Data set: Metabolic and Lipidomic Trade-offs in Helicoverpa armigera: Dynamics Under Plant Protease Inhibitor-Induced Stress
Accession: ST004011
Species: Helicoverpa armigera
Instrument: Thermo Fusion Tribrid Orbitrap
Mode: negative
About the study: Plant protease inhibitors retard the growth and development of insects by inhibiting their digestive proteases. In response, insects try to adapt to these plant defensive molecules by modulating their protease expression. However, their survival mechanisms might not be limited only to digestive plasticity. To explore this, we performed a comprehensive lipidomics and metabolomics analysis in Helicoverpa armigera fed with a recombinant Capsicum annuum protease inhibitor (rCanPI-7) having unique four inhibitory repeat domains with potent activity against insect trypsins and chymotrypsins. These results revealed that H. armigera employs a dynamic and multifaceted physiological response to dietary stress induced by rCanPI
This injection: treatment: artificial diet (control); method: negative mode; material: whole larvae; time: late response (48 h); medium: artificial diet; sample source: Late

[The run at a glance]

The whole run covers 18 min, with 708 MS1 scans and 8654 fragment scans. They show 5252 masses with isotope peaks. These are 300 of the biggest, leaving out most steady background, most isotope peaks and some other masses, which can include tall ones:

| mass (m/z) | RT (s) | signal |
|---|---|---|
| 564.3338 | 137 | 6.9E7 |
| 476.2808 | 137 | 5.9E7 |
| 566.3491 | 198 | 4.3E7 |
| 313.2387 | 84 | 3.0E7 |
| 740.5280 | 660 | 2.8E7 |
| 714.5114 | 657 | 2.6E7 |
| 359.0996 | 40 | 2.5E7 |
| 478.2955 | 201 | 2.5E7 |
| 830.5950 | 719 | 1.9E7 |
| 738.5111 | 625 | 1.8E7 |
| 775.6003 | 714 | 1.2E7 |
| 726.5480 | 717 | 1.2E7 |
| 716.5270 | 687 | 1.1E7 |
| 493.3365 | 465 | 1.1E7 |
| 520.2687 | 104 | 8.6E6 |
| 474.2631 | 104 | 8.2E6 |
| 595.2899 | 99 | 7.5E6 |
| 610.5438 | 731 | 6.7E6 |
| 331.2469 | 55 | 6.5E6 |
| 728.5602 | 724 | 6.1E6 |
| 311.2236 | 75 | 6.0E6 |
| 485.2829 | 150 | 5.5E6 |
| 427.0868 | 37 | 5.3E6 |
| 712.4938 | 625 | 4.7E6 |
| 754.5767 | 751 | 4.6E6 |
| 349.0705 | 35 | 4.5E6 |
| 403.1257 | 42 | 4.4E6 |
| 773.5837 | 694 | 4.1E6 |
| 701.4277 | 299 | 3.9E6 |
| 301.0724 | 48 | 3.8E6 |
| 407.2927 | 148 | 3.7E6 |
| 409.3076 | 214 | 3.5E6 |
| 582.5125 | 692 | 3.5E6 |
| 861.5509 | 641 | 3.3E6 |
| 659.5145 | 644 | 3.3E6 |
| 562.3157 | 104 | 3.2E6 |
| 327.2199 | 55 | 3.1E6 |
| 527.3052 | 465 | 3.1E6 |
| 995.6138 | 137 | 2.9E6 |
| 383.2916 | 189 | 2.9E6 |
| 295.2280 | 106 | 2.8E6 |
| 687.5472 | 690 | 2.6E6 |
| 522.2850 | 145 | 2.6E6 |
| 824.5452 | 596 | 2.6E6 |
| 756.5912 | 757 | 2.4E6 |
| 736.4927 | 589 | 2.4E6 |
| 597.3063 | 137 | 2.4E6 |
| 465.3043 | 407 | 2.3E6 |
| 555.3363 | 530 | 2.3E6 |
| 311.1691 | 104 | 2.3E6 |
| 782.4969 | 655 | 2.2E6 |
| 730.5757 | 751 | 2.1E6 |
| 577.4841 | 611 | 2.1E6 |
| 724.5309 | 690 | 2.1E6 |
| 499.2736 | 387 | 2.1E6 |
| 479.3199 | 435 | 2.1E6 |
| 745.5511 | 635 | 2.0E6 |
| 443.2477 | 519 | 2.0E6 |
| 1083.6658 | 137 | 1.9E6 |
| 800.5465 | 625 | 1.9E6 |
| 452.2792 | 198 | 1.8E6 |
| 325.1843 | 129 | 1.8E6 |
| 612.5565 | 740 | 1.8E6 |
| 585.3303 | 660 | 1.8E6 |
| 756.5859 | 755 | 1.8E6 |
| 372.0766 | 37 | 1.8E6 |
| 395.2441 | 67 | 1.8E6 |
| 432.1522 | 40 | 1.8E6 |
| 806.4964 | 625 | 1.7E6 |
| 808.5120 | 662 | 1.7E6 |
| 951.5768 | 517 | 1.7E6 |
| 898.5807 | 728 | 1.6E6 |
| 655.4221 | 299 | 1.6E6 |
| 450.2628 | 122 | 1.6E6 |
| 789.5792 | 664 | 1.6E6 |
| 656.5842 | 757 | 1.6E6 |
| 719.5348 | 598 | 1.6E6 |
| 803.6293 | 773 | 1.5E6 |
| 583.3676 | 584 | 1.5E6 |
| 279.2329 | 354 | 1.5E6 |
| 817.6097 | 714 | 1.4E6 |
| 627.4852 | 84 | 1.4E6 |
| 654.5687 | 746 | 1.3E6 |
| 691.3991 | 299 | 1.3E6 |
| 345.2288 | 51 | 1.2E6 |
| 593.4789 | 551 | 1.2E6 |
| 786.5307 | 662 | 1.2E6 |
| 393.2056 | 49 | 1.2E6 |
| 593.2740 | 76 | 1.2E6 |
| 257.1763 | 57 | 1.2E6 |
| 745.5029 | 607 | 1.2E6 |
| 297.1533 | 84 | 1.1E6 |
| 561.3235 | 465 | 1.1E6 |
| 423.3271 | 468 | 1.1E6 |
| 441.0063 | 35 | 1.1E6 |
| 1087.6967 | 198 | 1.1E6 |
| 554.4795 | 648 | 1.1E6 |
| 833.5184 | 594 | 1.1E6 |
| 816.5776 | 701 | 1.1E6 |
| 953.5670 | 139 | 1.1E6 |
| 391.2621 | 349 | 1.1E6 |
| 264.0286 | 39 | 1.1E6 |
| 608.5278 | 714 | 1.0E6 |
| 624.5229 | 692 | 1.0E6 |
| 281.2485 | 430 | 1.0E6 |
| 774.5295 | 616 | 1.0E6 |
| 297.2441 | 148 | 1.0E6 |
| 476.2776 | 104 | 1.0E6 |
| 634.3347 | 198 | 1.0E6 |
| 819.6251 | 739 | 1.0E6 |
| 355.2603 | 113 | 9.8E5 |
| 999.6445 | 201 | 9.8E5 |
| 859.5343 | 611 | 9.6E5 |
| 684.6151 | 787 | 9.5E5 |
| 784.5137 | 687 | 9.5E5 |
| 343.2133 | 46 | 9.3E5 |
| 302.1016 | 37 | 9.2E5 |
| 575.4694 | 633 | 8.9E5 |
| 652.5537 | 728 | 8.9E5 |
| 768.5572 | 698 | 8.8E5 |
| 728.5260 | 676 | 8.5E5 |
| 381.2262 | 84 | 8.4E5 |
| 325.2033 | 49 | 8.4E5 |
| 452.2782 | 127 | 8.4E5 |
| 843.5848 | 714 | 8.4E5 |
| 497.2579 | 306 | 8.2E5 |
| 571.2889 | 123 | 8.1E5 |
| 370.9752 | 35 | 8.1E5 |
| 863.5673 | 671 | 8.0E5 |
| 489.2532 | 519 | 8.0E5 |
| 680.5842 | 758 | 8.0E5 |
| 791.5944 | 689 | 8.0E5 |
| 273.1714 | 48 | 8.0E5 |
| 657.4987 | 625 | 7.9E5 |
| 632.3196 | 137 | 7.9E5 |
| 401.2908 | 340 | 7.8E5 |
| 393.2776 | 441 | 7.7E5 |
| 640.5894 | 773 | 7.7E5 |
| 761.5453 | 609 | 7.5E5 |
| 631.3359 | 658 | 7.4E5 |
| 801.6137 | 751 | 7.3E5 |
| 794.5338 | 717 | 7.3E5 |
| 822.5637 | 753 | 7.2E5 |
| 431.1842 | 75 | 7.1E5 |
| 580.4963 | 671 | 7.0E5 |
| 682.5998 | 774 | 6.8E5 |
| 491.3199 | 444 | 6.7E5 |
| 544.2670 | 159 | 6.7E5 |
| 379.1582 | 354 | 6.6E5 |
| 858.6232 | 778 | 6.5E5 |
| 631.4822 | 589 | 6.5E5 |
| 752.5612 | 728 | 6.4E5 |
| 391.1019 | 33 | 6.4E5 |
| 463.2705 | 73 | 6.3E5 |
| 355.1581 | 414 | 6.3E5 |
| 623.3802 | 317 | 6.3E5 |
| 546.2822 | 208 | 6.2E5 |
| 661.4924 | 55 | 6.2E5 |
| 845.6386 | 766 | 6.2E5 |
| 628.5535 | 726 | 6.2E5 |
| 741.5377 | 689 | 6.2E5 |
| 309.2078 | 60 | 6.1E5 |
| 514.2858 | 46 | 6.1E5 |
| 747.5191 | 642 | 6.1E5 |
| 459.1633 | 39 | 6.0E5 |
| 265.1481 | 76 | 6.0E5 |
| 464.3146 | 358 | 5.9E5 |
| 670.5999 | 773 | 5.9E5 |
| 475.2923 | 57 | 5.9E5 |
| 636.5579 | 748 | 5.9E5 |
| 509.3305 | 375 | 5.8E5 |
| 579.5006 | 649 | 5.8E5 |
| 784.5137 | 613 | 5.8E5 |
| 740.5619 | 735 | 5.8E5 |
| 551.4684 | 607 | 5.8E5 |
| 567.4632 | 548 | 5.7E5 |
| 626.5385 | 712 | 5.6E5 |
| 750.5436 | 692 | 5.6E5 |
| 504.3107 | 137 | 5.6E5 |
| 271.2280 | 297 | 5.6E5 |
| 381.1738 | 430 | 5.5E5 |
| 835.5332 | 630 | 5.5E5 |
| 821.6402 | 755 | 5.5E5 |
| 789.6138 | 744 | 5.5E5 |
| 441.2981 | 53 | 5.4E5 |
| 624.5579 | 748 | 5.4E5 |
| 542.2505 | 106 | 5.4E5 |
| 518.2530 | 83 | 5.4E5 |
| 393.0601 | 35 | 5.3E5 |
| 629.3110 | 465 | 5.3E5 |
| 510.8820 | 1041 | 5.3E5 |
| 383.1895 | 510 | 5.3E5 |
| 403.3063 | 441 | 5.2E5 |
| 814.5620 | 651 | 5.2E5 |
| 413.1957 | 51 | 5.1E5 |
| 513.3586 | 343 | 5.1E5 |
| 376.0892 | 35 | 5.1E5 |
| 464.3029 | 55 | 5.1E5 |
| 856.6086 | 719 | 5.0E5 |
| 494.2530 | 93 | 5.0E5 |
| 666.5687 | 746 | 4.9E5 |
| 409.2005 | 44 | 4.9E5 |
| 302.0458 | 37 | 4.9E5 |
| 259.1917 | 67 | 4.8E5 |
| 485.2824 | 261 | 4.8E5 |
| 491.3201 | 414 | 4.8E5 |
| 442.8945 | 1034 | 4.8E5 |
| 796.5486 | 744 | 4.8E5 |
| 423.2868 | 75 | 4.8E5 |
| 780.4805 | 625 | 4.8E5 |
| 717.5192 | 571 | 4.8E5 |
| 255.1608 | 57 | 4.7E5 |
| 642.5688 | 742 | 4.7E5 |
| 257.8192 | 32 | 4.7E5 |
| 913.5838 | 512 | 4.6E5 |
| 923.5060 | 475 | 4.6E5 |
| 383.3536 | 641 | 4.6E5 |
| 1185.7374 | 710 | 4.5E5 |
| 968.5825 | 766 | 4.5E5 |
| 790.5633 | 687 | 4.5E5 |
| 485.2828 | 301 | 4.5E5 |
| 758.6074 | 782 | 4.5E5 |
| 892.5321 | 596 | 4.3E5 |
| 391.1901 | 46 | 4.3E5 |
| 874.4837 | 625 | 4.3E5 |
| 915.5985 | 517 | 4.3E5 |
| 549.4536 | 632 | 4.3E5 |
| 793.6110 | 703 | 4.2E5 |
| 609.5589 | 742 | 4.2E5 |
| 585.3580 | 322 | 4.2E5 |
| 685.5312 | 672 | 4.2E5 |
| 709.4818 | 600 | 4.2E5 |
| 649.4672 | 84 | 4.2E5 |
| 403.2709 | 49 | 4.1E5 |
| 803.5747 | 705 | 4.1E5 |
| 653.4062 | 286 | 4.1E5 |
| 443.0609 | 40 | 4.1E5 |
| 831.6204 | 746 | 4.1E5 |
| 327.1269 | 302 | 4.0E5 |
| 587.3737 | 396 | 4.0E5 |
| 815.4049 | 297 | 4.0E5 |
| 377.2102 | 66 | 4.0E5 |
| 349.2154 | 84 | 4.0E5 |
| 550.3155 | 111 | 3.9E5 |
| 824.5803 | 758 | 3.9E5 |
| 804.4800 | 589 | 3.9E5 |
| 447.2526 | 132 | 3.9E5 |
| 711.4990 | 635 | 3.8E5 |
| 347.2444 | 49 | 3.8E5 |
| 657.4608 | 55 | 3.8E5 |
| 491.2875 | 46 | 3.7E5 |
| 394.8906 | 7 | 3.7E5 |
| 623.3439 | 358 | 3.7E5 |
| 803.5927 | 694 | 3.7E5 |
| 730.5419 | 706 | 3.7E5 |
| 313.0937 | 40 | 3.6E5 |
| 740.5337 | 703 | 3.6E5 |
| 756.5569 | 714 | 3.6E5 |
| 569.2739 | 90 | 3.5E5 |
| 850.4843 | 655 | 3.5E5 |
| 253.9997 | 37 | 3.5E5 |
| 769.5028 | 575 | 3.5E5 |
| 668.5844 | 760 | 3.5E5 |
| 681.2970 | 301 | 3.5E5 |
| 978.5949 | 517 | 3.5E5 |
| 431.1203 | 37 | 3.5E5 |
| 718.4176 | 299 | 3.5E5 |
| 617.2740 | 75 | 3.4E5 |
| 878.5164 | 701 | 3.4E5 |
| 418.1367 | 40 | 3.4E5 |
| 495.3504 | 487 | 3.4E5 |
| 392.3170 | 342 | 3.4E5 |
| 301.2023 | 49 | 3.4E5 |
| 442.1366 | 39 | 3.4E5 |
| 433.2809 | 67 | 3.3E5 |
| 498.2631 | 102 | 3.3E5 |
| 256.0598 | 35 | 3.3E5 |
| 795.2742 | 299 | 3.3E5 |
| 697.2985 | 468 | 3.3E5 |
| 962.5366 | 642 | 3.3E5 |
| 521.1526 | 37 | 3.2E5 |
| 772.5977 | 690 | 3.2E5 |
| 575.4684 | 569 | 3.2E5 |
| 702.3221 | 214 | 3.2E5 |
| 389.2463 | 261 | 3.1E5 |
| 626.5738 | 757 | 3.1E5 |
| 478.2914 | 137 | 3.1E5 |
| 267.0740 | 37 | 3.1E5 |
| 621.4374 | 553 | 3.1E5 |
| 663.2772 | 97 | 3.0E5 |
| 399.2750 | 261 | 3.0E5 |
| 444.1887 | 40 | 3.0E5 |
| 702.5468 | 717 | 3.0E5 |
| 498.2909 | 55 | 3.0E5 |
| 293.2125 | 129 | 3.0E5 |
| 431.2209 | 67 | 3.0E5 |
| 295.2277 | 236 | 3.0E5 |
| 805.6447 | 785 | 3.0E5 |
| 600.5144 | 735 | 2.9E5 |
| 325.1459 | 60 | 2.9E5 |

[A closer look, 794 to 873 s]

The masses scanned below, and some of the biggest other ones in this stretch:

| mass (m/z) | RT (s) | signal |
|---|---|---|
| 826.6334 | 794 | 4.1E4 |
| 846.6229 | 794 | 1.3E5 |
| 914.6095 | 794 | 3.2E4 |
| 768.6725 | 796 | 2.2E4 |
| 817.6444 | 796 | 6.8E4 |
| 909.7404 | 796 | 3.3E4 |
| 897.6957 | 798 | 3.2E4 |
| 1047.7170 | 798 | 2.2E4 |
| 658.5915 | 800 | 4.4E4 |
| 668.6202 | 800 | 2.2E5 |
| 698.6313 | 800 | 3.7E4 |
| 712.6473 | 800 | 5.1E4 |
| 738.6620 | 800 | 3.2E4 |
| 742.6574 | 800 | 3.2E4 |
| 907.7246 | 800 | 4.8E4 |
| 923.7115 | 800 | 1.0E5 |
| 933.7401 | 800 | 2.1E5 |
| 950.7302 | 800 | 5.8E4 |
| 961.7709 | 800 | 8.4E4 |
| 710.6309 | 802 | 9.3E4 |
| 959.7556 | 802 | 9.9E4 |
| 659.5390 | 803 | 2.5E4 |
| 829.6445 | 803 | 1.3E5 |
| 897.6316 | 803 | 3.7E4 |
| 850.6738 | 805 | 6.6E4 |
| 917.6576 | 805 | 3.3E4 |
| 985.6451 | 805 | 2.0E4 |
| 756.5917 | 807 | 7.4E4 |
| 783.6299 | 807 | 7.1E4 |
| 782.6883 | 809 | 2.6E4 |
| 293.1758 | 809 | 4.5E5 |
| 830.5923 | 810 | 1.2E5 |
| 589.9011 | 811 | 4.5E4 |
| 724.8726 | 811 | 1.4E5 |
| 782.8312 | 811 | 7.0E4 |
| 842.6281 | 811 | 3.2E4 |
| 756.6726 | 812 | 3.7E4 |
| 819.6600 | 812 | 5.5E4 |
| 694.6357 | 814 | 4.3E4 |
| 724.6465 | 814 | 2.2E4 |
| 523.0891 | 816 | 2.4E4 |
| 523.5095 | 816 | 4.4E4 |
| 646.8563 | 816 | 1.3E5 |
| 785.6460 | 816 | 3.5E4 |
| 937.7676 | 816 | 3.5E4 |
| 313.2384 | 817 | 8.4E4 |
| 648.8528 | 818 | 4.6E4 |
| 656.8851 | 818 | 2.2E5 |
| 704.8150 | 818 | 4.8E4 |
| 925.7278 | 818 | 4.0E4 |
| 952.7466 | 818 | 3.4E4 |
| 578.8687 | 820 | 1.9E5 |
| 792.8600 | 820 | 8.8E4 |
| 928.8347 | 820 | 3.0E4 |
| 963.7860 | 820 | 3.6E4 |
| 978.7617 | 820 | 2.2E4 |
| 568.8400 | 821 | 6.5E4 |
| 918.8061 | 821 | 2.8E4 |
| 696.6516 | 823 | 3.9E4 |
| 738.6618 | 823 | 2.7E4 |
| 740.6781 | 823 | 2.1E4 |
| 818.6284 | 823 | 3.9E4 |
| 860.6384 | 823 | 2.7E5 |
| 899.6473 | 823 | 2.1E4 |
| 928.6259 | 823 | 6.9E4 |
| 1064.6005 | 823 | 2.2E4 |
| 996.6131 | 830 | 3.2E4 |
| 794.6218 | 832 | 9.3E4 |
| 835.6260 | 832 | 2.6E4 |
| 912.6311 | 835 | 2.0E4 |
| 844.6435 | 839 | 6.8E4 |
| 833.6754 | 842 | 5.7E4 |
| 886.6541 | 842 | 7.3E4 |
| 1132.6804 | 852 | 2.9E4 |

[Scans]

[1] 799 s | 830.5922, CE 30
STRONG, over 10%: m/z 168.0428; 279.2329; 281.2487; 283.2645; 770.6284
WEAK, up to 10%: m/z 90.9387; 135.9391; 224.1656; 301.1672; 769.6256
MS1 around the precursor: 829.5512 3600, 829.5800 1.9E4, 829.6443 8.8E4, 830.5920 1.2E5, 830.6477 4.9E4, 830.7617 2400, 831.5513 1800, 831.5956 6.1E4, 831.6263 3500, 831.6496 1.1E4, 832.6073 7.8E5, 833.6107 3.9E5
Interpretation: C45H85NO10P-; most likely C44H84NO8P as [M+HCOO]-. No structure assigned. Estimated probability 0.97. Class: Glycerophospholipids.
Annotated peaks: 168.0428 = C4H11NO4P-; 279.2329 = C18H31O2-; 281.2487 = C18H33O2-; 283.2645 = C18H35O2-; 301.1672 = C15H25O6-

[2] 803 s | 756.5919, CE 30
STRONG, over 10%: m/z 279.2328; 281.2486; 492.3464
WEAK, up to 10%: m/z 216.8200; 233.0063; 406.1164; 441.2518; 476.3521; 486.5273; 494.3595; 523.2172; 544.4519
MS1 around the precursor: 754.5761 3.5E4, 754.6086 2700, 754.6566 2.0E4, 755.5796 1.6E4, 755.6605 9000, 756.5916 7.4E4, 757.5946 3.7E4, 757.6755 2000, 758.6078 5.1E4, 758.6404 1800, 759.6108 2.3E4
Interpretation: C43H83NO7P-; most likely C43H84NO7P as [M-H]-. No structure assigned. Estimated probability 0.98.
Annotated peaks: 279.2328 = C18H31O2-; 281.2486 = C18H33O2-; 476.3521 = C25H51NO5P-; 492.3464 = C25H51NO6P-; 494.3595 = C25H53NO6P-; 544.4519 = C31H63NO4P-

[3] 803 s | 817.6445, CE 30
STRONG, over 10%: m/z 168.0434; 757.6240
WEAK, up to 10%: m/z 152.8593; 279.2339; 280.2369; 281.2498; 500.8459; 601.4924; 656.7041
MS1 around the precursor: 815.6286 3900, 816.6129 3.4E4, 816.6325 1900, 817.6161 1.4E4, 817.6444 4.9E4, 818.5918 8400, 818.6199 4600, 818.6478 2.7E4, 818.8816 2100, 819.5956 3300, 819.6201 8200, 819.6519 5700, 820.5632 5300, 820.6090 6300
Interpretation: sphingomyelin; SM 39:1;O2; C44H89N2O6P; [M+HCOO]-.
Annotated peaks: 168.0434 = C4H11NO4P-; 279.2339 = C18H31O2-; 281.2498 = C18H33O2-; 757.6240 = C43H86N2O6P- (C2H4O2 lost)

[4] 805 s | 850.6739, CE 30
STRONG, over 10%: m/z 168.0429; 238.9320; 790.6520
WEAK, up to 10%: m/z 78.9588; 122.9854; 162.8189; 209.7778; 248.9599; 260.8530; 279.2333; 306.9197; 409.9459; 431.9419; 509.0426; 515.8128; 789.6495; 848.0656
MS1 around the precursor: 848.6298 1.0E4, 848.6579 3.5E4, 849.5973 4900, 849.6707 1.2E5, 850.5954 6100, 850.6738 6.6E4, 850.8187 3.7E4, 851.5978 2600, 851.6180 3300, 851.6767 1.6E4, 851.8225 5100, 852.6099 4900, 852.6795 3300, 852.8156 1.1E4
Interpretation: Probably SM 40:0;O3, C45H93N2O7P, as [M+HCOO]-. What was isolated is the M+1 isotope of that ion. Estimated probability 0.83.

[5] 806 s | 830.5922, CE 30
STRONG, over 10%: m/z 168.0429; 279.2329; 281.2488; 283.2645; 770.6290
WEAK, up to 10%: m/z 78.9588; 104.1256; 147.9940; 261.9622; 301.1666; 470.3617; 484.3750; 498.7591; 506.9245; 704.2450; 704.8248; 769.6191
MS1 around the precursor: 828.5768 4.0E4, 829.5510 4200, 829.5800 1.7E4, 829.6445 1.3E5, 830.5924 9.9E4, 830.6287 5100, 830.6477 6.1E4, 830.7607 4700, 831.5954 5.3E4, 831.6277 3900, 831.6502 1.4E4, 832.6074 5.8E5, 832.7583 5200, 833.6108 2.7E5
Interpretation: C45H85NO10P-; most likely C44H84NO8P as [M+HCOO]-. No structure assigned. Estimated probability 0.97. Class: Glycerophospholipids.
Annotated peaks: 168.0429 = C4H11NO4P-; 279.2329 = C18H31O2-; 281.2488 = C18H33O2-; 283.2645 = C18H35O2-; 301.1666 = C15H25O6-

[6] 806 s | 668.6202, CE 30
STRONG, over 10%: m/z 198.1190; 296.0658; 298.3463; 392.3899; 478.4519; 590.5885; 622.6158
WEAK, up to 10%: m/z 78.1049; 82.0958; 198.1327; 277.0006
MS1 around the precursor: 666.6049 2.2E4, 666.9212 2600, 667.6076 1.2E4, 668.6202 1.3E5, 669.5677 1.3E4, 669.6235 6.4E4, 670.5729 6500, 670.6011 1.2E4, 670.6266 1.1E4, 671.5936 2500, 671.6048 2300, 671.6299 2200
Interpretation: Ion formula C41H82NO5-; adduct and structure open. Estimated probability 1.00. Class: Sphingolipids.
Annotated peaks: 298.3463 = C20H44N-; 392.3899 = C26H50NO-; 590.5885 = C39H76NO2- (C2H6O3 lost); 622.6158 = C40H80NO3- (CH2O2 lost)

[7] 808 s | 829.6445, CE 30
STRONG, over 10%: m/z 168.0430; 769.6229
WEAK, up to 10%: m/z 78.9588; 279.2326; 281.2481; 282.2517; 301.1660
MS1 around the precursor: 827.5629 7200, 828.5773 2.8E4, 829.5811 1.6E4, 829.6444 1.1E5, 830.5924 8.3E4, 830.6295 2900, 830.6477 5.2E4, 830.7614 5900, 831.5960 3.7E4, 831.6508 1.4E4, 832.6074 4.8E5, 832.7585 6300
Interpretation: Level 3: SM 40:2;O2 | C45H89N2O6P | [M+HCOO]-.
Annotated peaks: 78.9588 = O3P-; 168.0430 = C4H11NO4P-; 279.2326 = C18H31O2-; 281.2481 = C18H33O2-; 769.6229 = C44H86N2O6P- (C2H4O2 lost)

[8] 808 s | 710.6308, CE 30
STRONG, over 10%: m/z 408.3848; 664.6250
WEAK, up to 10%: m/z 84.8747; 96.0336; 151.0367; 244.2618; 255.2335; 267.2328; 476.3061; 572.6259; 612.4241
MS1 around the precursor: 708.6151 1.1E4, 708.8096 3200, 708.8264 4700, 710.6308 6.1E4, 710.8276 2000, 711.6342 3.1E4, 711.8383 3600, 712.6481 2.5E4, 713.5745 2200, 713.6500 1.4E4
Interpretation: Ion formula C43H84NO6-; adduct and structure open. Estimated probability 0.99.
Annotated peaks: 255.2335 = C16H31O2-; 267.2328 = C17H31O2-; 408.3848 = C26H50NO2-; 664.6250 = C42H82NO4- (CH2O2 lost)

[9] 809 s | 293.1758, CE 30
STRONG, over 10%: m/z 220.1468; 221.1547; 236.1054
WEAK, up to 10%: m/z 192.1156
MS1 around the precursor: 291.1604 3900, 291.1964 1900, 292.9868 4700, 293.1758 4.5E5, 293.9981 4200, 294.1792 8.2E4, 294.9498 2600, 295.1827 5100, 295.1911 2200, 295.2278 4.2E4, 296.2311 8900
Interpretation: Formula only (level 4): ion C17H25O4-; adduct uncertain.
Annotated peaks: 220.1468 = C14H20O2-•; 221.1547 = C14H21O2- (C3H4O2 lost); 236.1054 = C13H16O4-•

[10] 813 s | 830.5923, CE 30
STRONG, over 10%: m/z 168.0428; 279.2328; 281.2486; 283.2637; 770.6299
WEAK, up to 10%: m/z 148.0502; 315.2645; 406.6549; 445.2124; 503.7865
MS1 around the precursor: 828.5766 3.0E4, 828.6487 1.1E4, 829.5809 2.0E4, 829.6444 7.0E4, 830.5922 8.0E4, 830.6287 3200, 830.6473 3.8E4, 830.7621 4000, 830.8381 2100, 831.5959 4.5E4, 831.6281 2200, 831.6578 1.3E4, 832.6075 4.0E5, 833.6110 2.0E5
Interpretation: C45H85NO10P-; most likely C44H84NO8P as [M+HCOO]-. No structure assigned. Estimated probability 0.97.
Annotated peaks: 168.0428 = C4H11NO4P-; 279.2328 = C18H31O2-; 281.2486 = C18H33O2-; 283.2637 = C18H35O2-; 445.2124 = C25H34O5P-

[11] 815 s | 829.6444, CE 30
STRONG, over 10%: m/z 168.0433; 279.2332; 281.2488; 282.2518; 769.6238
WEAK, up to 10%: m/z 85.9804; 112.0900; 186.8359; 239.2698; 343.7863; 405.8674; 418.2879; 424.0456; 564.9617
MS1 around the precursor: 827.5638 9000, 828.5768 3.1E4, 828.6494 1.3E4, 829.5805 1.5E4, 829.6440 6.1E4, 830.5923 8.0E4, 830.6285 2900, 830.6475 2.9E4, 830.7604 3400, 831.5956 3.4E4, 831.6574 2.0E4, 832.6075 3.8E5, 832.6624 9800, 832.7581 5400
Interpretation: SM 40:2;O2, C45H89N2O6P, [M+HCOO]-; sphingomyelin by its class-specific fragments.
Annotated peaks: 168.0433 = C4H11NO4P-; 279.2332 = C18H31O2-; 281.2488 = C18H33O2-; 769.6238 = C44H86N2O6P- (C2H4O2 lost)

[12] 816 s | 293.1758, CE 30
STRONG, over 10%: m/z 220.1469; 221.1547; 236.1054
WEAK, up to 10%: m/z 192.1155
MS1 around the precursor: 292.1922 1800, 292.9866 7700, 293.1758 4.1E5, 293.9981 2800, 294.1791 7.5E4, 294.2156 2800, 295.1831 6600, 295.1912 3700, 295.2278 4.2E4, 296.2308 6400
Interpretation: Formula only (level 4): ion C17H25O4-; adduct uncertain.
Annotated peaks: 220.1469 = C14H20O2-•; 221.1547 = C14H21O2- (C3H4O2 lost); 236.1054 = C13H16O4-•

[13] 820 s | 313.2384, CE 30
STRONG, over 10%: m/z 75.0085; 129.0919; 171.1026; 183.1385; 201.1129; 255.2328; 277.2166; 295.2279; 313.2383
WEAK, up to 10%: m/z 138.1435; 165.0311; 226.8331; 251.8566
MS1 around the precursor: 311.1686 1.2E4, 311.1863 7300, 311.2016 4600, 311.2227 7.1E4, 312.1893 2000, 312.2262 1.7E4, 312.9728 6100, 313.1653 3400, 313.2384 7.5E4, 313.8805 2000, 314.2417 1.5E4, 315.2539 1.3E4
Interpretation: Ion formula C18H33O4-; adduct and structure open. Estimated probability 1.00. Class: Fatty Acyls. Possibly formed in the source.
Annotated peaks: 75.0085 = C2H3O3-; 129.0919 = C7H13O2-; 171.1026 = C9H15O3-; 183.1385 = C11H19O2-; 201.1129 = C10H17O4-; 255.2328 = C16H31O2- (C2H2O2 lost); 277.2166 = C18H29O2- (2 H2O lost); 295.2279 = C18H31O3- (H2O lost); 313.2383 = C18H33O4- (precursor)

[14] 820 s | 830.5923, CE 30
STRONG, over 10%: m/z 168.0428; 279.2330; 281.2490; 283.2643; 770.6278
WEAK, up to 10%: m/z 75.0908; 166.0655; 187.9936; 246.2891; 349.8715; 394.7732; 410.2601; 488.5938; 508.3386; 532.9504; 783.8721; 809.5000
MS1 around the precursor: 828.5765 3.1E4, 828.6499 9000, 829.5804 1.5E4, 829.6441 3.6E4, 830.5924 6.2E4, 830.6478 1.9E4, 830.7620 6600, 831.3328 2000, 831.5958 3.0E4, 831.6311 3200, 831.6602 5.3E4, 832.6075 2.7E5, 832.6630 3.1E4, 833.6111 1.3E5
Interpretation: C45H85NO10P-; most likely C44H84NO8P as [M+HCOO]-. No structure assigned. Estimated probability 0.95. Class: Glycerophospholipids.
Annotated peaks: 166.0655 = C12H8N-; 168.0428 = C4H11NO4P-; 279.2330 = C18H31O2-; 281.2490 = C18H33O2-; 283.2643 = C18H35O2-; 508.3386 = C25H51NO7P-

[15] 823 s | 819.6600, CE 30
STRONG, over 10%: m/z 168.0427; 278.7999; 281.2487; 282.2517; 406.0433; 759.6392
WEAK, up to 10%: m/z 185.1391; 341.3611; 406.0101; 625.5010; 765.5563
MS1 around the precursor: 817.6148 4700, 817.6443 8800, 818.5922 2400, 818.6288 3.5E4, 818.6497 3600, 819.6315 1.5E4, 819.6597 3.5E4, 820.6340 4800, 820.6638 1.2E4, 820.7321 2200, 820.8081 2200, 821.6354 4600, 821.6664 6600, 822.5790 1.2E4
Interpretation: Level 3: SM 39:0;O2 | C44H91N2O6P | [M+HCOO]-. Only the total of carbons and double bonds is known.
Annotated peaks: 168.0427 = C4H11NO4P-; 281.2487 = C18H33O2-; 759.6392 = C43H88N2O6P- (C2H4O2 lost)

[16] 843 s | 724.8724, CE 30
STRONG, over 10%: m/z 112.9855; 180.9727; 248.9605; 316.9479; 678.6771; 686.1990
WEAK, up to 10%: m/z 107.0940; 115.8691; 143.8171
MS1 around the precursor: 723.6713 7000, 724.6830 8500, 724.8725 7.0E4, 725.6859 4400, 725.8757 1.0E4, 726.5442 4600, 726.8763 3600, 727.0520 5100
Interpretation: Probably not a sample metabolite as such: salt cluster ion, C11H7O18F6Na8-. Estimated probability 0.87.

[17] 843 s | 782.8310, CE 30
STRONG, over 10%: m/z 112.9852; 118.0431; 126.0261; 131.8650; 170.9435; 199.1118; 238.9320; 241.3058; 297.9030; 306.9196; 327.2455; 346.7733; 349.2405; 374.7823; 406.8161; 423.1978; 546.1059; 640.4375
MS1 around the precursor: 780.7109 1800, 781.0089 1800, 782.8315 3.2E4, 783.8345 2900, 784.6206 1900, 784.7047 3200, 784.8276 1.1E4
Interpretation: Probably not a sample metabolite as such: salt cluster ion, C11H11O22ClNa11-. This scan alone may not settle the call. Estimated probability 0.90.

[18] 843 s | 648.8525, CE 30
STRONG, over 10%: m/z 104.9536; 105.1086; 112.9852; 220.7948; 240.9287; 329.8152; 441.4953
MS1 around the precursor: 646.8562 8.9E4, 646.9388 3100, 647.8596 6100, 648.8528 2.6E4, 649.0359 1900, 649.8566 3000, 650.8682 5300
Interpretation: Reads as inorganic or metal-containing ion. Estimated probability 0.80.

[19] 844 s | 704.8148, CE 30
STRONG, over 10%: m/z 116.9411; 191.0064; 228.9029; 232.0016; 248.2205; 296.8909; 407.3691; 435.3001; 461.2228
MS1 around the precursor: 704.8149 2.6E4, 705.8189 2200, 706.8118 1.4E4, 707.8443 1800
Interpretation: Probably not a sample metabolite as such: salt cluster ion, C9H9O18Cl2Na10-. This scan alone may not settle the call. Estimated probability 0.90.

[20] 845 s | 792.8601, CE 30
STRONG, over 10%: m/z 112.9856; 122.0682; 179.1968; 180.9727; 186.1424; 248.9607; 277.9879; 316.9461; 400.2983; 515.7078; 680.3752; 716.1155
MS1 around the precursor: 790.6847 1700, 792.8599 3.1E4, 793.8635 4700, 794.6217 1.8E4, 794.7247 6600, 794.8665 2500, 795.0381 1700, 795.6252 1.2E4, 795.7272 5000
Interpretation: Probably not a sample metabolite as such: salt cluster ion, C12H8O20F6Na9-. Estimated probability 0.64.

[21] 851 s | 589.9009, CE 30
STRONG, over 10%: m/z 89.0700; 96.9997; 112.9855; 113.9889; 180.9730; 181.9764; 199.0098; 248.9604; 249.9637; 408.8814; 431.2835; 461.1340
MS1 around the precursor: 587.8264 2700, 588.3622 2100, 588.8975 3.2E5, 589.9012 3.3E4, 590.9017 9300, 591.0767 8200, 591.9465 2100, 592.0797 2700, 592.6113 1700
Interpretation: Reads as inorganic or metal-containing ion. Estimated probability 0.80.

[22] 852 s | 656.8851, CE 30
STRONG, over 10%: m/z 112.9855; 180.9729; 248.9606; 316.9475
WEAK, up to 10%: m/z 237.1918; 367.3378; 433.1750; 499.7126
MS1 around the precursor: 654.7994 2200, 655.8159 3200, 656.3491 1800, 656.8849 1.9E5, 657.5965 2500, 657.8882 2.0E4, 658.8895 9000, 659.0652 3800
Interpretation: Reads as inorganic or metal-containing ion. Estimated probability 0.80.

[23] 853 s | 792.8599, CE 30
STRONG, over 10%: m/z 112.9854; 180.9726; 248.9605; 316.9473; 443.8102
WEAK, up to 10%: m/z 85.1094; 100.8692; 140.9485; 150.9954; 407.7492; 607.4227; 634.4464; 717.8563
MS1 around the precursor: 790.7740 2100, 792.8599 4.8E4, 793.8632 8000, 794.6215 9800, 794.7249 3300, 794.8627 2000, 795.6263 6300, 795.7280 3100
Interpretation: Probably not a sample metabolite as such: salt cluster ion, C12H8O20F6Na9-. Estimated probability 0.64.

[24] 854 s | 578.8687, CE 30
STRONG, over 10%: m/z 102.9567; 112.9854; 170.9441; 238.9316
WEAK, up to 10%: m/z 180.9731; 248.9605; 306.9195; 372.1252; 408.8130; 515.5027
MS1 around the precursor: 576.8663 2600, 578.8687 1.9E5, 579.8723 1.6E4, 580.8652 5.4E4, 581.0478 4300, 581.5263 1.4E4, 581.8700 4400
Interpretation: Reads as inorganic or metal-containing ion. Estimated probability 0.80.

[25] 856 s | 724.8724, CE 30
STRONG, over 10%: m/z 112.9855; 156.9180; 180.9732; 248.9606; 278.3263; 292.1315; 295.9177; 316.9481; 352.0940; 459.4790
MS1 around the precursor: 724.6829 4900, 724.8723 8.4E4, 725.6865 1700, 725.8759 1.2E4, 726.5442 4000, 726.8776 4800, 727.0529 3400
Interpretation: Probably not a sample metabolite as such: salt cluster ion, C11H7O18F6Na8-. Estimated probability 0.87.

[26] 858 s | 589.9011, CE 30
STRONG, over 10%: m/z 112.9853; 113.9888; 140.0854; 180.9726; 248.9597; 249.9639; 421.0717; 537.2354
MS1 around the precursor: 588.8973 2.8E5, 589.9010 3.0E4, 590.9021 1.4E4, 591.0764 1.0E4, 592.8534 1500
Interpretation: Reads as inorganic or metal-containing ion. Estimated probability 0.80.

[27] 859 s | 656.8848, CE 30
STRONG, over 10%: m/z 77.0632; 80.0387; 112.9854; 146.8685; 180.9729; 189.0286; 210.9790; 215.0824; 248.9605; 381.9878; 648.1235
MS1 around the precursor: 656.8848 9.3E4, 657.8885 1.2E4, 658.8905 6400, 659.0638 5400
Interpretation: Reads as inorganic or metal-containing ion. Estimated probability 0.80.

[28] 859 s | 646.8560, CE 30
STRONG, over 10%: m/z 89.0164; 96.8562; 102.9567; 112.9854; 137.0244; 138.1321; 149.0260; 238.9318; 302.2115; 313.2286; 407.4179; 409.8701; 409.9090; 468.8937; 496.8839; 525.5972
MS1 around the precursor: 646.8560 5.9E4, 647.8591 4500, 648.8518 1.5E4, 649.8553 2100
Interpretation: Reads as inorganic or metal-containing ion. Estimated probability 0.65.

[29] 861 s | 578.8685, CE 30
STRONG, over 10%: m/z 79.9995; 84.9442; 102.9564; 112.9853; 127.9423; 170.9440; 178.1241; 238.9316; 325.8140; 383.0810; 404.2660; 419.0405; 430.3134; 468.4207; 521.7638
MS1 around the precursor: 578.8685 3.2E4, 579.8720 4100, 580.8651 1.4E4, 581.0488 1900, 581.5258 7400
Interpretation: Reads as inorganic or metal-containing ion. Estimated probability 0.65.

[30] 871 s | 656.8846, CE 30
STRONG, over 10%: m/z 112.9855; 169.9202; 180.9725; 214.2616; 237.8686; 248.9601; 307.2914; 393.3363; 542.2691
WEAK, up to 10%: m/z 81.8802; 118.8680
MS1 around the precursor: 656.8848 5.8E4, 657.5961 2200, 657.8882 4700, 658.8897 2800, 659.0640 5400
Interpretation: Reads as inorganic or metal-containing ion. Estimated probability 0.80.

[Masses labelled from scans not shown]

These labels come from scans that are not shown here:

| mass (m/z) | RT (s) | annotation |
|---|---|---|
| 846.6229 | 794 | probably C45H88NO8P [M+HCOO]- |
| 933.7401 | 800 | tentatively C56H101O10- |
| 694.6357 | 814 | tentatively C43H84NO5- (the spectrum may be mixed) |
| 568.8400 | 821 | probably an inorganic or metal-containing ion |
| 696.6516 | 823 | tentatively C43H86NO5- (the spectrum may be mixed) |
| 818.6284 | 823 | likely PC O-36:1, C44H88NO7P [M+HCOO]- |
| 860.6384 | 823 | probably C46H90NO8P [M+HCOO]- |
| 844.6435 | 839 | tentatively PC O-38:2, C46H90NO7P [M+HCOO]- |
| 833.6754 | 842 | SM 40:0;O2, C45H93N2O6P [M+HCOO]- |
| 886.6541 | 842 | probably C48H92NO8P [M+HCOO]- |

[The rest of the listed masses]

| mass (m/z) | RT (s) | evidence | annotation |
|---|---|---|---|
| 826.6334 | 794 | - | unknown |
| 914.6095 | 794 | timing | probably [M+HCOO+HCOONa]- of the molecule that gives 846.6229 (C45H88NO8P) |
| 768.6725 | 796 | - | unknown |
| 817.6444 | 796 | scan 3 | SM 39:1;O2, C44H89N2O6P [M+HCOO]- |
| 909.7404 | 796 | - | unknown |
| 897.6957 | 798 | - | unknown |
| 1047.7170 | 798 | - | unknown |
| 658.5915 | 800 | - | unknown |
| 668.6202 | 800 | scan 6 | C41H82NO5- |
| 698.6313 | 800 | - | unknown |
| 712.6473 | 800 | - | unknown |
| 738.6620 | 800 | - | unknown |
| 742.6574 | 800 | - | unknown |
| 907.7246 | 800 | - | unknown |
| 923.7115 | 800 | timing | probably [M+Cl]- of the molecule that gives 933.7401 (tentatively C55H100O8) |
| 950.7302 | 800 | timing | probably [M+NO3]- of the molecule that gives 933.7401 (tentatively C55H100O8) |
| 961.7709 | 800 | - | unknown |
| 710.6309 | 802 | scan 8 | C43H84NO6- |
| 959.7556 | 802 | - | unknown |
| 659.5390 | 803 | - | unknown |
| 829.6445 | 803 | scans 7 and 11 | SM 40:2;O2, C45H89N2O6P [M+HCOO]- |
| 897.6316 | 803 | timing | probably [M+HCOO+HCOONa]- of the molecule that gives 829.6445 (SM 40:2;O2) |
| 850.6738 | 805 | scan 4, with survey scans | probably an isotope peak of 849.6705 |
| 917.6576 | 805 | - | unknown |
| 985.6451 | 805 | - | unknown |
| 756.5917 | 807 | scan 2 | probably C43H84NO7P [M-H]- |
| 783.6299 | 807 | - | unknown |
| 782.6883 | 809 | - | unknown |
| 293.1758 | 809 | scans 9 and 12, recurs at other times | C17H25O4- (perhaps background, or a peak's tail) |
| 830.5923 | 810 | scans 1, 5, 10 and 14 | probably C44H84NO8P [M+HCOO]- |
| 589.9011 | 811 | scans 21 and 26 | probably an inorganic or metal-containing ion |
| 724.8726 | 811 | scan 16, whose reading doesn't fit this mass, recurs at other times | unknown (perhaps background, or a peak's tail) |
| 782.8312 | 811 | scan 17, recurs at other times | probably a salt cluster ion (perhaps background, or a peak's tail) |
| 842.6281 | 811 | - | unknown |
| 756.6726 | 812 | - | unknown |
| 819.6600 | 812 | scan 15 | SM 39:0;O2, C44H91N2O6P [M+HCOO]- |
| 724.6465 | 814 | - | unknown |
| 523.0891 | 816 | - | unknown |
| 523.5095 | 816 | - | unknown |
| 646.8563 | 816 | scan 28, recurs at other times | probably an inorganic or metal-containing ion (perhaps background, or a peak's tail) |
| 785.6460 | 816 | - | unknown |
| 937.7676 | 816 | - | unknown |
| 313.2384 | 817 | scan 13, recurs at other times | C18H33O4- (perhaps background, or a peak's tail) |
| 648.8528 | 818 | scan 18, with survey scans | probably an isotope peak of 646.8563 |
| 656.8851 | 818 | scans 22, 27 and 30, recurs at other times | probably an inorganic or metal-containing ion (perhaps background, or a peak's tail) |
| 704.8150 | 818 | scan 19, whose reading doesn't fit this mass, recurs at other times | unknown (perhaps background, or a peak's tail) |
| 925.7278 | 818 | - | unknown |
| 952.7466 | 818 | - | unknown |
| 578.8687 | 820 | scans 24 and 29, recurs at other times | probably an inorganic or metal-containing ion (perhaps background, or a peak's tail) |
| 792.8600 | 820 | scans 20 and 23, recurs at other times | probably a salt cluster ion (perhaps background, or a peak's tail) |
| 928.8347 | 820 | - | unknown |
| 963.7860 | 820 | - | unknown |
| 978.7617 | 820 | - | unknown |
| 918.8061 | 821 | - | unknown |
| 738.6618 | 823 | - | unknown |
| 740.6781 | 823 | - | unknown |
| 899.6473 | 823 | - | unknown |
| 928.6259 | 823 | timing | probably [M+HCOO+HCOONa]- of the molecule that gives 860.6384 (C46H90NO8P) |
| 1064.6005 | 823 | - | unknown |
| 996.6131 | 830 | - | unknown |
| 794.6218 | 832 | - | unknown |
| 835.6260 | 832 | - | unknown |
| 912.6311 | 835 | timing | probably [M+HCOO+HCOONa]- of the molecule that gives 844.6435 (tentatively PC O-38:2) |
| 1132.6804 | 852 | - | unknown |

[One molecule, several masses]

- At 794 s, 2 masses probably come from one molecule, C45H88NO8P: 846.6229 [M+HCOO]- and 914.6095 [M+HCOO+HCOONa]-.
- At 800 s, 3 masses probably come from one molecule, C55H100O8: 933.7401 [M+HCOO]-, 923.7115 [M+Cl]- and 950.7302 [M+NO3]-.
- At 803 s, 2 masses probably come from one molecule, SM 40:2;O2 (C45H89N2O6P): 829.6445 [M+HCOO]- and 897.6316 [M+HCOO+HCOONa]-.
- At 823 s, 2 masses probably come from one molecule, C46H90NO8P: 860.6384 [M+HCOO]- and 928.6259 [M+HCOO+HCOONa]-.
- At 839 s, 2 masses probably come from one molecule, tentatively PC O-38:2 (C46H90NO7P): 844.6435 [M+HCOO]- and 912.6311 [M+HCOO+HCOONa]-.